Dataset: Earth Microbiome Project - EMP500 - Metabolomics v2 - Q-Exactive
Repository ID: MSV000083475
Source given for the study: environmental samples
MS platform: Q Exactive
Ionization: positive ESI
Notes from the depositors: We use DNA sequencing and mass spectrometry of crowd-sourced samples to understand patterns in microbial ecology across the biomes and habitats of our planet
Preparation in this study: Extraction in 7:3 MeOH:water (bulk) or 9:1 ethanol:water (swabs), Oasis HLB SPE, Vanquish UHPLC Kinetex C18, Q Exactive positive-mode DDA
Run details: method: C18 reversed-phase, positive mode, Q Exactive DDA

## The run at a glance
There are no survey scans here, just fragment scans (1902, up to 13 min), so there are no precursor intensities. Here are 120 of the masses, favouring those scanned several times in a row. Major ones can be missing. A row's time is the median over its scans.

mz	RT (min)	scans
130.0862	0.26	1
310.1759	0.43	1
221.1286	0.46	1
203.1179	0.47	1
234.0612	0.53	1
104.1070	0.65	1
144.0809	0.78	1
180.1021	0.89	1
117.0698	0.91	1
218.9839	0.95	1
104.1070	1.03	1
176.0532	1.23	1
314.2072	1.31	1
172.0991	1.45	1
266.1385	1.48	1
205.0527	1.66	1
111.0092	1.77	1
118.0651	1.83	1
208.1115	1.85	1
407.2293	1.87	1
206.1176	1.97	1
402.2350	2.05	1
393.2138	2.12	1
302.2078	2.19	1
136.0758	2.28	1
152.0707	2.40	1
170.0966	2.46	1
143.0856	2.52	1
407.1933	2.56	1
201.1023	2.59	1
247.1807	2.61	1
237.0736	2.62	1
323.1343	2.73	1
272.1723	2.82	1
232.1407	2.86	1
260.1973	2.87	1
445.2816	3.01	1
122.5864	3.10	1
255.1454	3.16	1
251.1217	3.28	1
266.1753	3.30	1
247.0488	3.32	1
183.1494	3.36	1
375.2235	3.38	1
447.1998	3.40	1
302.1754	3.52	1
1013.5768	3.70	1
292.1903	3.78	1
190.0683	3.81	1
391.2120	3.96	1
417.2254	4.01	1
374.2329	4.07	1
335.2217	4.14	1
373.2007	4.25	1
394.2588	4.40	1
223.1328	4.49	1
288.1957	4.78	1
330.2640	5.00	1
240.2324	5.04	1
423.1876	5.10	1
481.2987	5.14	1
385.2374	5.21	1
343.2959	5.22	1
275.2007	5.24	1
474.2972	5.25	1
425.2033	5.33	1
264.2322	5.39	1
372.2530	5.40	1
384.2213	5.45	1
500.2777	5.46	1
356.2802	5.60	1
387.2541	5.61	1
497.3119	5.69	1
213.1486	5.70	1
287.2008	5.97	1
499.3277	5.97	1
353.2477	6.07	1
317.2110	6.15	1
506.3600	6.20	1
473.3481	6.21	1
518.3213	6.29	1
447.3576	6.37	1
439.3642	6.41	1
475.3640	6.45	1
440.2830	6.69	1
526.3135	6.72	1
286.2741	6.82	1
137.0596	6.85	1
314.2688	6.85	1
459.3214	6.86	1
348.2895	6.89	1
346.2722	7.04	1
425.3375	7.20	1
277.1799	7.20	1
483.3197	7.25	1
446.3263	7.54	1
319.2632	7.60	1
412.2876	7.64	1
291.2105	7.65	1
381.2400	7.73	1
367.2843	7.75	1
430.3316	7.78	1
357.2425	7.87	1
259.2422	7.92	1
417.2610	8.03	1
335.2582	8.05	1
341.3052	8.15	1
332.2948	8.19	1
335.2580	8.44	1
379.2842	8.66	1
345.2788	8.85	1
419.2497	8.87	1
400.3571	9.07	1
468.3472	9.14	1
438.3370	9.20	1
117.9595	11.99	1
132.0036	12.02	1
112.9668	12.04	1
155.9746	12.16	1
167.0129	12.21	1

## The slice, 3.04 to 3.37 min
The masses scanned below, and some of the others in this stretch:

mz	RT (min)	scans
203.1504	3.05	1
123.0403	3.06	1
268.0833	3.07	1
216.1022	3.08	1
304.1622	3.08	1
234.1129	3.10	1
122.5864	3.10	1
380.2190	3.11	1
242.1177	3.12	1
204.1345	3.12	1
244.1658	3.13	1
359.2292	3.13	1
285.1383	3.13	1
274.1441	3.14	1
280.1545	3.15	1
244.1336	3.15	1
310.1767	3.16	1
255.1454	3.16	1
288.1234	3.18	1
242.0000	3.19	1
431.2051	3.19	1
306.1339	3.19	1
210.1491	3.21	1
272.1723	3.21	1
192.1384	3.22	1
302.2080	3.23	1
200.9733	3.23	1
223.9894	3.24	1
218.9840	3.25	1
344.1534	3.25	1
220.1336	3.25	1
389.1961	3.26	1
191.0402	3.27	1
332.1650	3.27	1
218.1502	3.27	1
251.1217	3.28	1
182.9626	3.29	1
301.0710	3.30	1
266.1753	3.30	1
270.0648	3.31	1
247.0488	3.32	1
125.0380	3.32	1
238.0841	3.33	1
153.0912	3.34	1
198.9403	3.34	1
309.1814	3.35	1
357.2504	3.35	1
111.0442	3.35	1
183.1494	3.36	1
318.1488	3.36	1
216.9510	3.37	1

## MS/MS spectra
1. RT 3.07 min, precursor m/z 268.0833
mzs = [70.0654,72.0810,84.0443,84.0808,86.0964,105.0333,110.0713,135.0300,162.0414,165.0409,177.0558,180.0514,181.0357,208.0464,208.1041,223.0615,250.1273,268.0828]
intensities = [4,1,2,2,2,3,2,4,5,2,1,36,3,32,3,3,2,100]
C13H10N5O2+; most likely C13H9N5O2 as [M+H]+. No structure assigned. Confidence 0.96. Likely class: Organooxygen compounds.
Possible structures for C13H9N5O2 [M+H]+ (probability):
  Nc1nc(=O)c2nc(C(=O)c3ccccc3)cnc2[nH]1 (in silico) 14%
  Nc1nc2nc(C(=O)c3ccccc3)cnc2c(=O)[nH]1 (in silico) 8%
  not listed 78%
Assigned peaks:
  105.0333: C7H5O+ loss of C6H5N5O
  135.0300: C5H3N4O+ loss of C8H7NO
  162.0414: C6H4N5O+ loss of C7H6O
  165.0409: C6H5N4O2+ loss of C7H5N
  180.0514: C6H6N5O2+ loss of C7H4
  223.0615: C12H7N4O+ loss of CH3NO
  268.0828: precursor

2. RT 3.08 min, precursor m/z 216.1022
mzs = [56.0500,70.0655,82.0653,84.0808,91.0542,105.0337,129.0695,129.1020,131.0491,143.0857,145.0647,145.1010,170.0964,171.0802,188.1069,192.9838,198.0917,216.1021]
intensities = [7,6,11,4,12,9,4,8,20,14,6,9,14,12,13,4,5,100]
Composition C13H14NO2+; not identified further. Confidence 0.99.
Assigned peaks:
  56.0500: C3H6N+ loss of C10H8O2
  70.0655: C4H8N+ loss of C9H6O2
  82.0653: C5H8N+ loss of C8H6O2
  84.0808: C5H10N+ loss of C8H4O2
  91.0542: C7H7+ loss of C6H7NO2
  105.0337: C7H5O+ loss of C6H9NO
  129.0695: C10H9+ loss of C3H5NO2
  131.0491: C9H7O+ loss of C4H7NO
  143.0857: C11H11+ loss of C2H3NO2
  145.0647: C10H9O+ loss of C3H5NO
  145.1010: C11H13+ loss of C2HNO2
  170.0964: C12H12N+ loss of CH2O2
  171.0802: C12H11O+ loss of CH3NO
  188.1069: C12H14NO+ loss of CO
  198.0917: C13H12NO+ loss of H2O
  216.1021: precursor

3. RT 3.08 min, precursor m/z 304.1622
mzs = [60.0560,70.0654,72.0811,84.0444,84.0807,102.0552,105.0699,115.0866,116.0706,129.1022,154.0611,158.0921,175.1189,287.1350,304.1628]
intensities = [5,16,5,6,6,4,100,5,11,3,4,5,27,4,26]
Mass differences fit C5H7NO3 to 175.1189. Fragments with one fitting formula: 116.0706 C5H10NO2+, 105.0699 C8H9+, 84.0807 C5H10N+, 84.0444 C4H6NO+, 72.0811 C4H10N+, 70.0654 C4H8N+.

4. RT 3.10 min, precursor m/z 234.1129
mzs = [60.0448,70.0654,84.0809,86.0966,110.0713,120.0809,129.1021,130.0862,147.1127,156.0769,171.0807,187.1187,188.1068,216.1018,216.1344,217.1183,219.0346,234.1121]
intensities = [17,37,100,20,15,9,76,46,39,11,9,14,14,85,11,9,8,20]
Tentative composition C13H16NO3+. Confidence 0.56.
Assigned peaks:
  60.0448: C2H6NO+ loss of C11H10O2
  70.0654: C4H8N+ loss of C9H8O3
  84.0809: C5H10N+ loss of C8H6O3
  86.0966: C5H12N+ loss of C8H4O3
  120.0809: C8H10N+ loss of C5H6O3
  130.0862: C6H12NO2+ loss of C7H4O
  171.0807: C12H11O+ loss of CH5NO2
  188.1068: C12H14NO+ loss of CH2O2
  216.1018: C13H14NO2+ loss of H2O
  234.1121: precursor

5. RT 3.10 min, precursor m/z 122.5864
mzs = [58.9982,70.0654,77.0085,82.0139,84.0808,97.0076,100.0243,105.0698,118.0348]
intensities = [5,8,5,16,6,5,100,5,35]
No confident match or formula.

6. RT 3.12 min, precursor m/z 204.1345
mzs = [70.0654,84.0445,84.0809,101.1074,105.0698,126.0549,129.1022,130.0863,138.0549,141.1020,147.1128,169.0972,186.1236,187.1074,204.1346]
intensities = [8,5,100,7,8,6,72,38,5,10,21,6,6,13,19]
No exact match. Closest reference: N2-Formyl Lysine, NCCCCC(NC=O)C(=O)O ([M+H]+ 175.1077), shifted by +29.0265 (+CH3N). That gives C8H17N3O3 ([M+H]+). Treat the relationship as a lead only.
Assigned peaks:
  84.0809: C5H10N+ loss of C3H8N2O3
  101.1074: C5H13N2+ loss of C3H5NO3
  129.1022: C6H13N2O+ loss of C2H5NO2
  130.0863: C6H12NO2+ loss of C2H6N2O
  141.1020: C7H13N2O+ loss of CH5NO2
  147.1128: C6H15N2O2+ loss of C2H3NO
  169.0972: C8H13N2O2+ loss of H2O + NH3
  186.1236: C8H16N3O2+ loss of H2O
  187.1074: C8H15N2O3+ loss of NH3
  204.1346: precursor

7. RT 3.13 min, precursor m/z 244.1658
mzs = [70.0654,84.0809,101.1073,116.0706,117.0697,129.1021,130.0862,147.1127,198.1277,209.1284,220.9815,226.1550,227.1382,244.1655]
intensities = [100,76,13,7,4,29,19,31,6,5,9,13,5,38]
[M+H]+ of C11H21N3O3; a weak lead is Lysylproline, NCCCCC(N)C(=O)N1CCCC1C(=O)O or something close to it. Confidence 0.54.
Assigned peaks:
  70.0654: C4H8N+ loss of C7H14N2O3
  84.0809: C5H10N+ loss of C6H12N2O3
  101.1073: C5H13N2+ loss of C6H9NO3
  116.0706: C5H10NO2+ loss of C6H12N2O
  129.1021: C6H13N2O+ loss of C5H9NO2
  130.0862: C6H12NO2+ loss of C5H10N2O
  147.1127: C6H15N2O2+ loss of C5H7NO
  209.1284: C11H17N2O2+ loss of H2O + NH3
  226.1550: C11H20N3O2+ loss of H2O
  227.1382: C11H19N2O3+ loss of NH3
  244.1655: precursor

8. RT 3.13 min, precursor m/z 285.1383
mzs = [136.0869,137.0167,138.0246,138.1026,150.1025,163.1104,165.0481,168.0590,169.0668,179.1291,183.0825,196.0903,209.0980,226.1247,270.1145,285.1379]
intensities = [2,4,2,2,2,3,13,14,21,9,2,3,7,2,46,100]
Fragments with one fitting formula: 138.1026 C7H12N3+. Tentative formulas, best first: C12H21N4O2S+, score 0.18.

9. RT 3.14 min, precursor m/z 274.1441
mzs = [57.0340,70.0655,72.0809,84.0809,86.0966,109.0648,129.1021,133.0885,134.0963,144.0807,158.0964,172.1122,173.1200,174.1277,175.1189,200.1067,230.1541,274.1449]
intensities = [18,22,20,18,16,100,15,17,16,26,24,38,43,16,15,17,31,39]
C16H20NO3+; most likely C16H19NO3 as [M+H]+. No structure assigned. Confidence 0.82.
Assigned peaks:
  57.0340: C3H5O+
  70.0655: C4H8N+
  72.0809: C4H10N+
  84.0809: C5H10N+ loss of C11H10O3
  86.0966: C5H12N+ loss of C11H8O3
  109.0648: C7H9O+ loss of C9H11NO2
  134.0963: C9H12N+ loss of C7H8O3
  144.0807: C10H10N+ loss of C6H10O3
  158.0964: C11H12N+ loss of C5H8O3
  172.1122: C12H14N+ loss of C4H6O3
  173.1200: C12H15N+•
  174.1277: C12H16N+ loss of C4H4O3
  200.1067: C13H14NO+ loss of C3H6O2
  230.1541: C15H20NO+ loss of CO2
  274.1449: precursor

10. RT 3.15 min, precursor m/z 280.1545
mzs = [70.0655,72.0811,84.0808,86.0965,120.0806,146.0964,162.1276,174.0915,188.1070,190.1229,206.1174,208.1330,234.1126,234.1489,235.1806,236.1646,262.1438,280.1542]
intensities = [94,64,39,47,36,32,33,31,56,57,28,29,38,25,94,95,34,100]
Composition C15H22NO4+; not identified further. Confidence 0.99.
Assigned peaks:
  70.0655: C4H8N+
  72.0811: C4H10N+
  84.0808: C5H10N+ loss of C10H12O4
  86.0965: C5H12N+ loss of C10H10O4
  120.0806: C8H10N+ loss of C7H12O4
  146.0964: C10H12N+ loss of C5H10O4
  162.1276: C11H16N+ loss of C4H6O4
  174.0915: C11H12NO+ loss of C4H10O3
  188.1070: C12H14NO+ loss of C3H8O3
  190.1229: C12H16NO+ loss of C3H6O3
  206.1174: C12H16NO2+ loss of C3H6O2
  208.1330: C12H18NO2+ loss of C3H4O2
  234.1126: C13H16NO3+ loss of C2H6O
  234.1489: C14H20NO2+ loss of CH2O2
  236.1646: C14H22NO2+ loss of CO2
  262.1438: C15H20NO3+ loss of H2O
  280.1542: precursor

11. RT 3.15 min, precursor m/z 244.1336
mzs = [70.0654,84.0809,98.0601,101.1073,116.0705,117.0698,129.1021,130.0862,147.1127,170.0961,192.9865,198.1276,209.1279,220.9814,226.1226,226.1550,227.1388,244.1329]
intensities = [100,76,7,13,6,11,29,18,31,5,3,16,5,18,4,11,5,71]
Composition C15H18NO2+; not identified further. Confidence 0.95.
Assigned peaks:
  70.0654: C4H8N+ loss of C11H10O2
  84.0809: C5H10N+ loss of C10H8O2
  98.0601: C5H8NO+ loss of C10H10O
  116.0705: C5H10NO2+ loss of C10H8
  117.0698: C9H9+ loss of C6H9NO2
  130.0862: C6H12NO2+ loss of C9H6
  170.0961: C12H12N+ loss of C3H6O2
  198.1276: C14H16N+ loss of CH2O2
  244.1329: precursor

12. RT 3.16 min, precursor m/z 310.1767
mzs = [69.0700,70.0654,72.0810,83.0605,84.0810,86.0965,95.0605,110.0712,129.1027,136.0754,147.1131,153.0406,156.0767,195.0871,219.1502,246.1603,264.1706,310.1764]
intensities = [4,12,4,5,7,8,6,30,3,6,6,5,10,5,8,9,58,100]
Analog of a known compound (CCCCCCCCC(=O)NC(Cc1c[nH]cn1)C(=O)O); mass difference +13.9793, +O -H2. That gives C15H23N3O4 ([M+H]+). The formula is firmer than the structure.
Assigned peaks:
  70.0654: C4H8N+
  72.0810: C4H10N+
  83.0605: C4H7N2+
  84.0810: C5H10N+
  86.0965: C5H12N+
  95.0605: C5H7N2+
  110.0712: C5H8N3+
  129.1027: C6H13N2O+ loss of C9H11NO3
  136.0754: C8H10NO+ loss of C7H14N2O3
  156.0767: C6H10N3O2+ loss of C9H14O2
  246.1603: C14H20N3O+ loss of CH2O2 + H2O
  264.1706: C14H22N3O2+ loss of CH2O2
  310.1764: precursor

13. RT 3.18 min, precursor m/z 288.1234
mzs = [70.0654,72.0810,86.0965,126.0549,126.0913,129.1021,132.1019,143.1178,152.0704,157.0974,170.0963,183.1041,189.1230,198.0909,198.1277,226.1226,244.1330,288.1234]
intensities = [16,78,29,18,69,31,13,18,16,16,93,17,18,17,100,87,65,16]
Composition C16H18NO4+; not identified further. Confidence 0.99.
Assigned peaks:
  70.0654: C4H8N+
  72.0810: C4H10N+
  86.0965: C5H12N+
  126.0549: C6H8NO2+ loss of C10H10O2
  126.0913: C7H12NO+ loss of C9H6O3
  152.0704: C8H10NO2+ loss of C8H8O2
  170.0963: C12H12N+ loss of C4H6O4
  183.1041: C13H13N+•
  198.0909: C13H12NO+ loss of C3H6O3
  198.1277: C14H16N+ loss of C2H2O4
  226.1226: C15H16NO+ loss of CH2O3
  244.1330: C15H18NO2+ loss of CO2
  288.1234: precursor

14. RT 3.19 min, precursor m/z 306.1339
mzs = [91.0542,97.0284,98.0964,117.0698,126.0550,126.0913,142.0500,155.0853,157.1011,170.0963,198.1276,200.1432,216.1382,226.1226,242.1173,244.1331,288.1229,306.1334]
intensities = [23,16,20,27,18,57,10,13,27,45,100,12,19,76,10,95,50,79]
Composition C16H20NO5+; not identified further. Confidence 0.99.
Assigned peaks:
  91.0542: C7H7+
  97.0284: C5H5O2+
  98.0964: C6H12N+
  117.0698: C9H9+ loss of C7H11NO5
  126.0550: C6H8NO2+ loss of C10H12O3
  126.0913: C7H12NO+ loss of C9H8O4
  142.0500: C6H8NO3+ loss of C10H12O2
  155.0853: C12H11+ loss of C4H9NO5
  157.1011: C12H13+ loss of C4H7NO5
  170.0963: C12H12N+ loss of C4H8O5
  198.1276: C14H16N+ loss of C2H4O5
  200.1432: C14H18N+ loss of C2H2O5
  216.1382: C14H18NO+ loss of C2H2O4
  226.1226: C15H16NO+ loss of CH4O4
  242.1173: C15H16NO2+ loss of CH2O2 + H2O
  244.1331: C15H18NO2+ loss of CH2O3
  288.1229: C16H18NO4+ loss of H2O
  306.1334: precursor

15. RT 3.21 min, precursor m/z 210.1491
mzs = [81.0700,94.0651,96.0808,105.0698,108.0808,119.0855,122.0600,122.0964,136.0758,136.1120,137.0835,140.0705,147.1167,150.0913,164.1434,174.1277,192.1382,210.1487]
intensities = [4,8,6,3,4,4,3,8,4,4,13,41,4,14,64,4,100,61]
C12H20NO2+; most likely C12H19NO2 as [M+H]+. No structure assigned. Confidence 0.82.
Assigned peaks:
  81.0700: C6H9+ loss of C6H11NO2
  94.0651: C6H8N+ loss of C6H12O2
  96.0808: C6H10N+ loss of C6H10O2
  119.0855: C9H11+ loss of C3H9NO2
  122.0964: C8H12N+ loss of C4H8O2
  136.0758: C8H10NO+ loss of C4H10O
  136.1120: C9H14N+ loss of C3H6O2
  137.0835: C8H11NO+•
  140.0705: C7H10NO2+ loss of C5H10
  150.0913: C9H12NO+ loss of C3H8O
  164.1434: C11H18N+ loss of CH2O2
  174.1277: C12H16N+ loss of 2 H2O
  192.1382: C12H18NO+ loss of H2O
  210.1487: precursor

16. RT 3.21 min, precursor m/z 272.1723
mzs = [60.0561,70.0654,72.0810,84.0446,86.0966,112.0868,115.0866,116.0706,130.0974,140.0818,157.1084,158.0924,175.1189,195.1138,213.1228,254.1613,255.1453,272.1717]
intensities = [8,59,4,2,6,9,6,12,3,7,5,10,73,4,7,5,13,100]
Formula C11H21N5O3, ion [M+H]+. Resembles Prolylarginine (N=C(N)NCCCC(NC(=O)C1CCCN1)C(=O)O) but not peak for peak; possibly an isomer.
Assigned peaks:
  70.0654: C4H8N+
  72.0810: C4H10N+
  84.0446: C4H6NO+ loss of C7H16N4O2
  112.0868: C5H10N3+ loss of C6H12N2O3
  115.0866: C5H11N2O+ loss of C6H11N3O2
  116.0706: C5H10NO2+ loss of C6H12N4O
  140.0818: C6H10N3O+ loss of C5H12N2O2
  157.1084: C6H13N4O+ loss of C5H9NO2
  158.0924: C6H12N3O2+ loss of C5H10N2O
  175.1189: C6H15N4O2+ loss of C5H7NO
  213.1228: C10H17N2O3+ loss of CH5N3
  254.1613: C11H20N5O2+ loss of H2O
  255.1453: C11H19N4O3+ loss of NH3
  272.1717: precursor

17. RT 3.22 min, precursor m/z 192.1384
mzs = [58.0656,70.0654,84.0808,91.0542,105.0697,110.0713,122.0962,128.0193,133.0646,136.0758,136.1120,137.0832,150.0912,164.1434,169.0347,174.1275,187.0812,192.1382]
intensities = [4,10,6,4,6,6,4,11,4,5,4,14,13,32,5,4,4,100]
Elutes with scan 15, and together they fit one molecule, C12H19NO2, as [M+H]+ there and [M+H-H2O]+ here. That would make the ion C12H18NO+.
Assigned peaks:
  58.0656: C3H8N+ loss of C9H10O
  70.0654: C4H8N+ loss of C8H10O
  84.0808: C5H10N+ loss of C7H8O
  91.0542: C7H7+ loss of C5H11NO
  105.0697: C8H9+ loss of C4H9NO
  122.0962: C8H12N+ loss of C4H6O
  133.0646: C9H9O+ loss of C3H9N
  136.0758: C8H10NO+ loss of C4H8
  136.1120: C9H14N+ loss of C3H4O
  137.0832: C8H11NO+•
  150.0912: C9H12NO+ loss of C3H6
  164.1434: C11H18N+ loss of CO
  174.1275: C12H16N+ loss of H2O
  192.1382: precursor

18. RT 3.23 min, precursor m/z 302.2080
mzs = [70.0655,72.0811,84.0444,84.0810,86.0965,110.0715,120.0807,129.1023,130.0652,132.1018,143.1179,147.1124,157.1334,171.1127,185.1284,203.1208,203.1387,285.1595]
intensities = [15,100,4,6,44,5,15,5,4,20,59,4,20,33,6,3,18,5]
C14H28N3O4+; most likely C14H27N3O4 as [M+H]+. No structure assigned. Confidence 0.97.
Possible structures for C14H27N3O4 [M+H]+ (probability):
  Ala-Val-Ile, CCC(C)C(NC(=O)C(NC(=O)C(C)N)C(C)C)C(=O)O 17%
  Ala-Val-Leu, CC(C)CC(NC(=O)C(NC(=O)C(C)N)C(C)C)C(=O)O 12%
  not listed 71%
Assigned peaks:
  70.0655: C4H8N+
  72.0811: C4H10N+
  84.0444: C4H6NO+
  84.0810: C5H10N+
  86.0965: C5H12N+
  110.0715: C5H8N3+ loss of C9H20O4
  120.0807: C8H10N+
  129.1023: C6H13N2O+ loss of C8H15NO3
  132.1018: C6H14NO2+ loss of C8H14N2O2
  143.1179: C7H15N2O+ loss of C7H13NO3
  157.1334: C8H17N2O+ loss of C6H11NO3
  171.1127: C8H15N2O2+ loss of C6H13NO2
  185.1284: C9H17N2O2+ loss of C5H11NO2
  203.1387: C9H19N2O3+ loss of C5H9NO

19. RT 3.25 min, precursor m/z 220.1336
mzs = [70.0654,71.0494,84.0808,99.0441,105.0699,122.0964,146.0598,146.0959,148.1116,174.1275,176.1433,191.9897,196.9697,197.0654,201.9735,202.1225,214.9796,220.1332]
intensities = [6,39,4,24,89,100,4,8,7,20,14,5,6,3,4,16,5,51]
Composition C13H18NO2+; not identified further. Confidence 0.99.
Assigned peaks:
  70.0654: C4H8N+ loss of C9H10O2
  71.0494: C4H7O+ loss of C9H11NO
  99.0441: C5H7O2+ loss of C8H11N
  105.0699: C8H9+ loss of C5H9NO2
  122.0964: C8H12N+ loss of C5H6O2
  146.0598: C9H8NO+ loss of C4H10O
  146.0959: C10H12N+ loss of C3H6O2
  148.1116: C10H14N+ loss of C3H4O2
  174.1275: C12H16N+ loss of CH2O2
  176.1433: C12H18N+ loss of CO2
  202.1225: C13H16NO+ loss of H2O
  220.1332: precursor

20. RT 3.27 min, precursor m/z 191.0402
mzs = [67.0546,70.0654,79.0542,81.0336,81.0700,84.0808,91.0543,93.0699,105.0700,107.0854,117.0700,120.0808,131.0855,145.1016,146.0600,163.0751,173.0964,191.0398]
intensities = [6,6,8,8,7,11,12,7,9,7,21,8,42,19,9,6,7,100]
Fragments with one fitting formula: 117.0700 C9H9+.

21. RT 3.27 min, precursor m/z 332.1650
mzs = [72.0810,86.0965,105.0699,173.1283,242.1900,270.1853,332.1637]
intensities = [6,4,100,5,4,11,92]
Tentative formulas, best first: C22H22NO2+, score 0.51. The first would be C22H21NO2 as [M+H]+. If C22H22NO2+: assigned product ions: 105.0699 C8H9+, 72.0810 C4H10N+.

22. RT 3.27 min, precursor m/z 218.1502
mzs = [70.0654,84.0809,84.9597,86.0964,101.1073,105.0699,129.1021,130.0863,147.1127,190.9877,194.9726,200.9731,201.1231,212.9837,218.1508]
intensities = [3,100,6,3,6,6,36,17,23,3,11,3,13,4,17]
Composition C9H20N3O3+; not identified further. Confidence 1.00.
Assigned peaks:
  84.0809: C5H10N+ loss of C4H10N2O3
  101.1073: C5H13N2+ loss of C4H7NO3
  105.0699: C8H9+
  129.1021: C6H13N2O+ loss of C3H7NO2
  130.0863: C6H12NO2+ loss of C3H8N2O
  147.1127: C6H15N2O2+ loss of C3H5NO
  201.1231: C9H17N2O3+ loss of NH3
  218.1508: precursor

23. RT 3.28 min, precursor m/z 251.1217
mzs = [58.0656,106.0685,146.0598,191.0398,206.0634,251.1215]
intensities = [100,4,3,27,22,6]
Mass differences fit C2H7N to 206.0634. Tentative formulas, best first: C13H19N2OS+, score 0.60. The first would be C13H18N2OS as [M+H]+. If C13H19N2OS+: assigned ions: 206.0634 C11H12NOS+, 106.0685 C4H12NS+, 58.0656 C3H8N+.

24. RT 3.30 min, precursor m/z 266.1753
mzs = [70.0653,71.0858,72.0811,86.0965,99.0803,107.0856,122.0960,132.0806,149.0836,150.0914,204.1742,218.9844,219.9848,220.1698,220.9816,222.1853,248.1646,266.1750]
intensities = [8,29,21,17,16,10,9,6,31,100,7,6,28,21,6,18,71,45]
Composition C15H24NO3+; not identified further. Confidence 0.99.
Assigned peaks:
  70.0653: C4H8N+ loss of C11H16O3
  71.0858: C5H11+ loss of C10H13NO3
  72.0811: C4H10N+ loss of C11H14O3
  86.0965: C5H12N+ loss of C10H12O3
  99.0803: C6H11O+ loss of C9H13NO2
  107.0856: C8H11+ loss of C7H13NO3
  122.0960: C8H12N+ loss of C7H12O3
  132.0806: C9H10N+ loss of C6H14O3
  149.0836: C9H11NO+•
  150.0914: C9H12NO+ loss of C6H12O2
  204.1742: C14H22N+ loss of CH2O3
  220.1698: C14H22NO+ loss of CH2O2
  222.1853: C14H24NO+ loss of CO2
  248.1646: C15H22NO2+ loss of H2O
  266.1750: precursor

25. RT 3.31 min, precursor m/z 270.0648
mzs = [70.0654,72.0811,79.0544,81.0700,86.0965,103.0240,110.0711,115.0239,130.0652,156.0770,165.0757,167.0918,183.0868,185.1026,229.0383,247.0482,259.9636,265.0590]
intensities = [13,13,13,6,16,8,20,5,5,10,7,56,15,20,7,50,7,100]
Fragments with one fitting formula: 167.0918 C6H15O5+, 165.0757 C6H13O5+, 156.0770 C6H10N3O2+, 130.0652 C9H8N+, 110.0711 C5H8N3+, 86.0965 C5H12N+, 81.0700 C6H9+, 79.0544 C6H7+, 72.0811 C4H10N+, 70.0654 C4H8N+.

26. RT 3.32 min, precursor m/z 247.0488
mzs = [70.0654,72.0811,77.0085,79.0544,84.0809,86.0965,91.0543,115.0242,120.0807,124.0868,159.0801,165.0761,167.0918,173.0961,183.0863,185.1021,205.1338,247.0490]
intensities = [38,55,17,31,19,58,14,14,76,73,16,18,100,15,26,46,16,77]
Mass differences fit SO3 to 167.0918. Fragments with one fitting formula: 167.0918 C6H15O5+, 165.0761 C6H13O5+, 124.0868 C6H10N3+, 91.0543 C7H7+, 84.0809 C5H10N+, 79.0544 C6H7+, 72.0811 C4H10N+, 70.0654 C4H8N+.

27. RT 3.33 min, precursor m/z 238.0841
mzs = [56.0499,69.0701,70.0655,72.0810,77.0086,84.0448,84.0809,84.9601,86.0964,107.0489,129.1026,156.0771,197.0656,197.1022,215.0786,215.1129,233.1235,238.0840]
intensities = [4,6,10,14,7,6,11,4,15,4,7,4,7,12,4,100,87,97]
Fragments with one fitting formula: 129.1026 C6H13N2O+, 86.0964 C5H12N+, 84.0809 C5H10N+, 84.0448 C4H6NO+, 72.0810 C4H10N+, 70.0655 C4H8N+, 69.0701 C5H9+.

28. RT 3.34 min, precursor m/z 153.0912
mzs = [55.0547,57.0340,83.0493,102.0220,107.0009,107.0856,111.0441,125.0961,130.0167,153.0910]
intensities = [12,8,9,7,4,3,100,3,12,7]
Composition C9H13O2+; not identified further. Confidence 1.00.
Assigned peaks:
  55.0547: C4H7+ loss of C5H6O2
  57.0340: C3H5O+ loss of C6H8O
  83.0493: C5H7O+ loss of C4H6O
  111.0441: C6H7O2+ loss of C3H6
  153.0910: precursor

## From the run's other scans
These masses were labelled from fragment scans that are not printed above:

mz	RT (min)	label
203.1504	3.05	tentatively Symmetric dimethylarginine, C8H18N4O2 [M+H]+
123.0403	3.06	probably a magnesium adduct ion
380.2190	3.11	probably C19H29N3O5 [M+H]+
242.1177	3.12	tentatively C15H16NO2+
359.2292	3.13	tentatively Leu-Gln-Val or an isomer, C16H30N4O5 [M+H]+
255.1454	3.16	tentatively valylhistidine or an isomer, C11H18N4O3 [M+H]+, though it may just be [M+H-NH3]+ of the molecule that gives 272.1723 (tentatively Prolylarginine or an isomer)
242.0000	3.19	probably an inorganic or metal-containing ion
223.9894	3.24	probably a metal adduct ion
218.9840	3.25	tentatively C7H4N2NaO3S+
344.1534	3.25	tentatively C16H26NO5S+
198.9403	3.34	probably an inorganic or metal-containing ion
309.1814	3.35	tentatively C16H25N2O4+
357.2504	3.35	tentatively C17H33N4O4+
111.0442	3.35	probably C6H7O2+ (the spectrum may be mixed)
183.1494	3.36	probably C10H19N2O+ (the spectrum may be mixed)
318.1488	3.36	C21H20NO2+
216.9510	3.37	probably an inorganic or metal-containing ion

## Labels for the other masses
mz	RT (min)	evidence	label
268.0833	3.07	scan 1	probably C13H9N5O2 [M+H]+
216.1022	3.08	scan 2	C13H14NO2+
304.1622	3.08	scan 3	unassigned
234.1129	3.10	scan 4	tentatively C13H16NO3+
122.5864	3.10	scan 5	unassigned
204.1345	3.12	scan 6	probably C8H17N3O3 [M+H]+
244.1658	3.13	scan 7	tentatively Lysylproline or an isomer, C11H21N3O3 [M+H]+
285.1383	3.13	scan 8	unassigned
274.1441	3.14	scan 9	probably C16H19NO3 [M+H]+
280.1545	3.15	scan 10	C15H22NO4+
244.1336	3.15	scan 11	C15H18NO2+
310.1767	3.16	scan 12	probably C15H23N3O4 [M+H]+
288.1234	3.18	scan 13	C16H18NO4+
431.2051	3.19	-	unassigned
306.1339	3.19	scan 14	C16H20NO5+
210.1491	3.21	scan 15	probably C12H19NO2 [M+H]+
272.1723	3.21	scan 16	tentatively Prolylarginine or an isomer, C11H21N5O3 [M+H]+
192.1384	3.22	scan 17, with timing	probably [M+H-H2O]+ of the molecule that gives 210.1491 (C12H19NO2)
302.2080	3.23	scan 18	probably C14H27N3O4 [M+H]+
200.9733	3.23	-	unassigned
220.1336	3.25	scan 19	C13H18NO2+
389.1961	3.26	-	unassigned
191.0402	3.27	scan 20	unassigned
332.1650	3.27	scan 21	unassigned
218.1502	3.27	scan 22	C9H20N3O3+
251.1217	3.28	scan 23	unassigned
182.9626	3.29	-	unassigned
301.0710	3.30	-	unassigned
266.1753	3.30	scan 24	C15H24NO3+
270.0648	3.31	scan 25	unassigned
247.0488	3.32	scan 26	unassigned
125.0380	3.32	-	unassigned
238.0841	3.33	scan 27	unassigned
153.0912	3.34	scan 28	C9H13O2+

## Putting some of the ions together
- At 3.21 min, 2 masses probably come from one molecule, C12H19NO2: 210.1491 [M+H]+ and 192.1384 [M+H-H2O]+.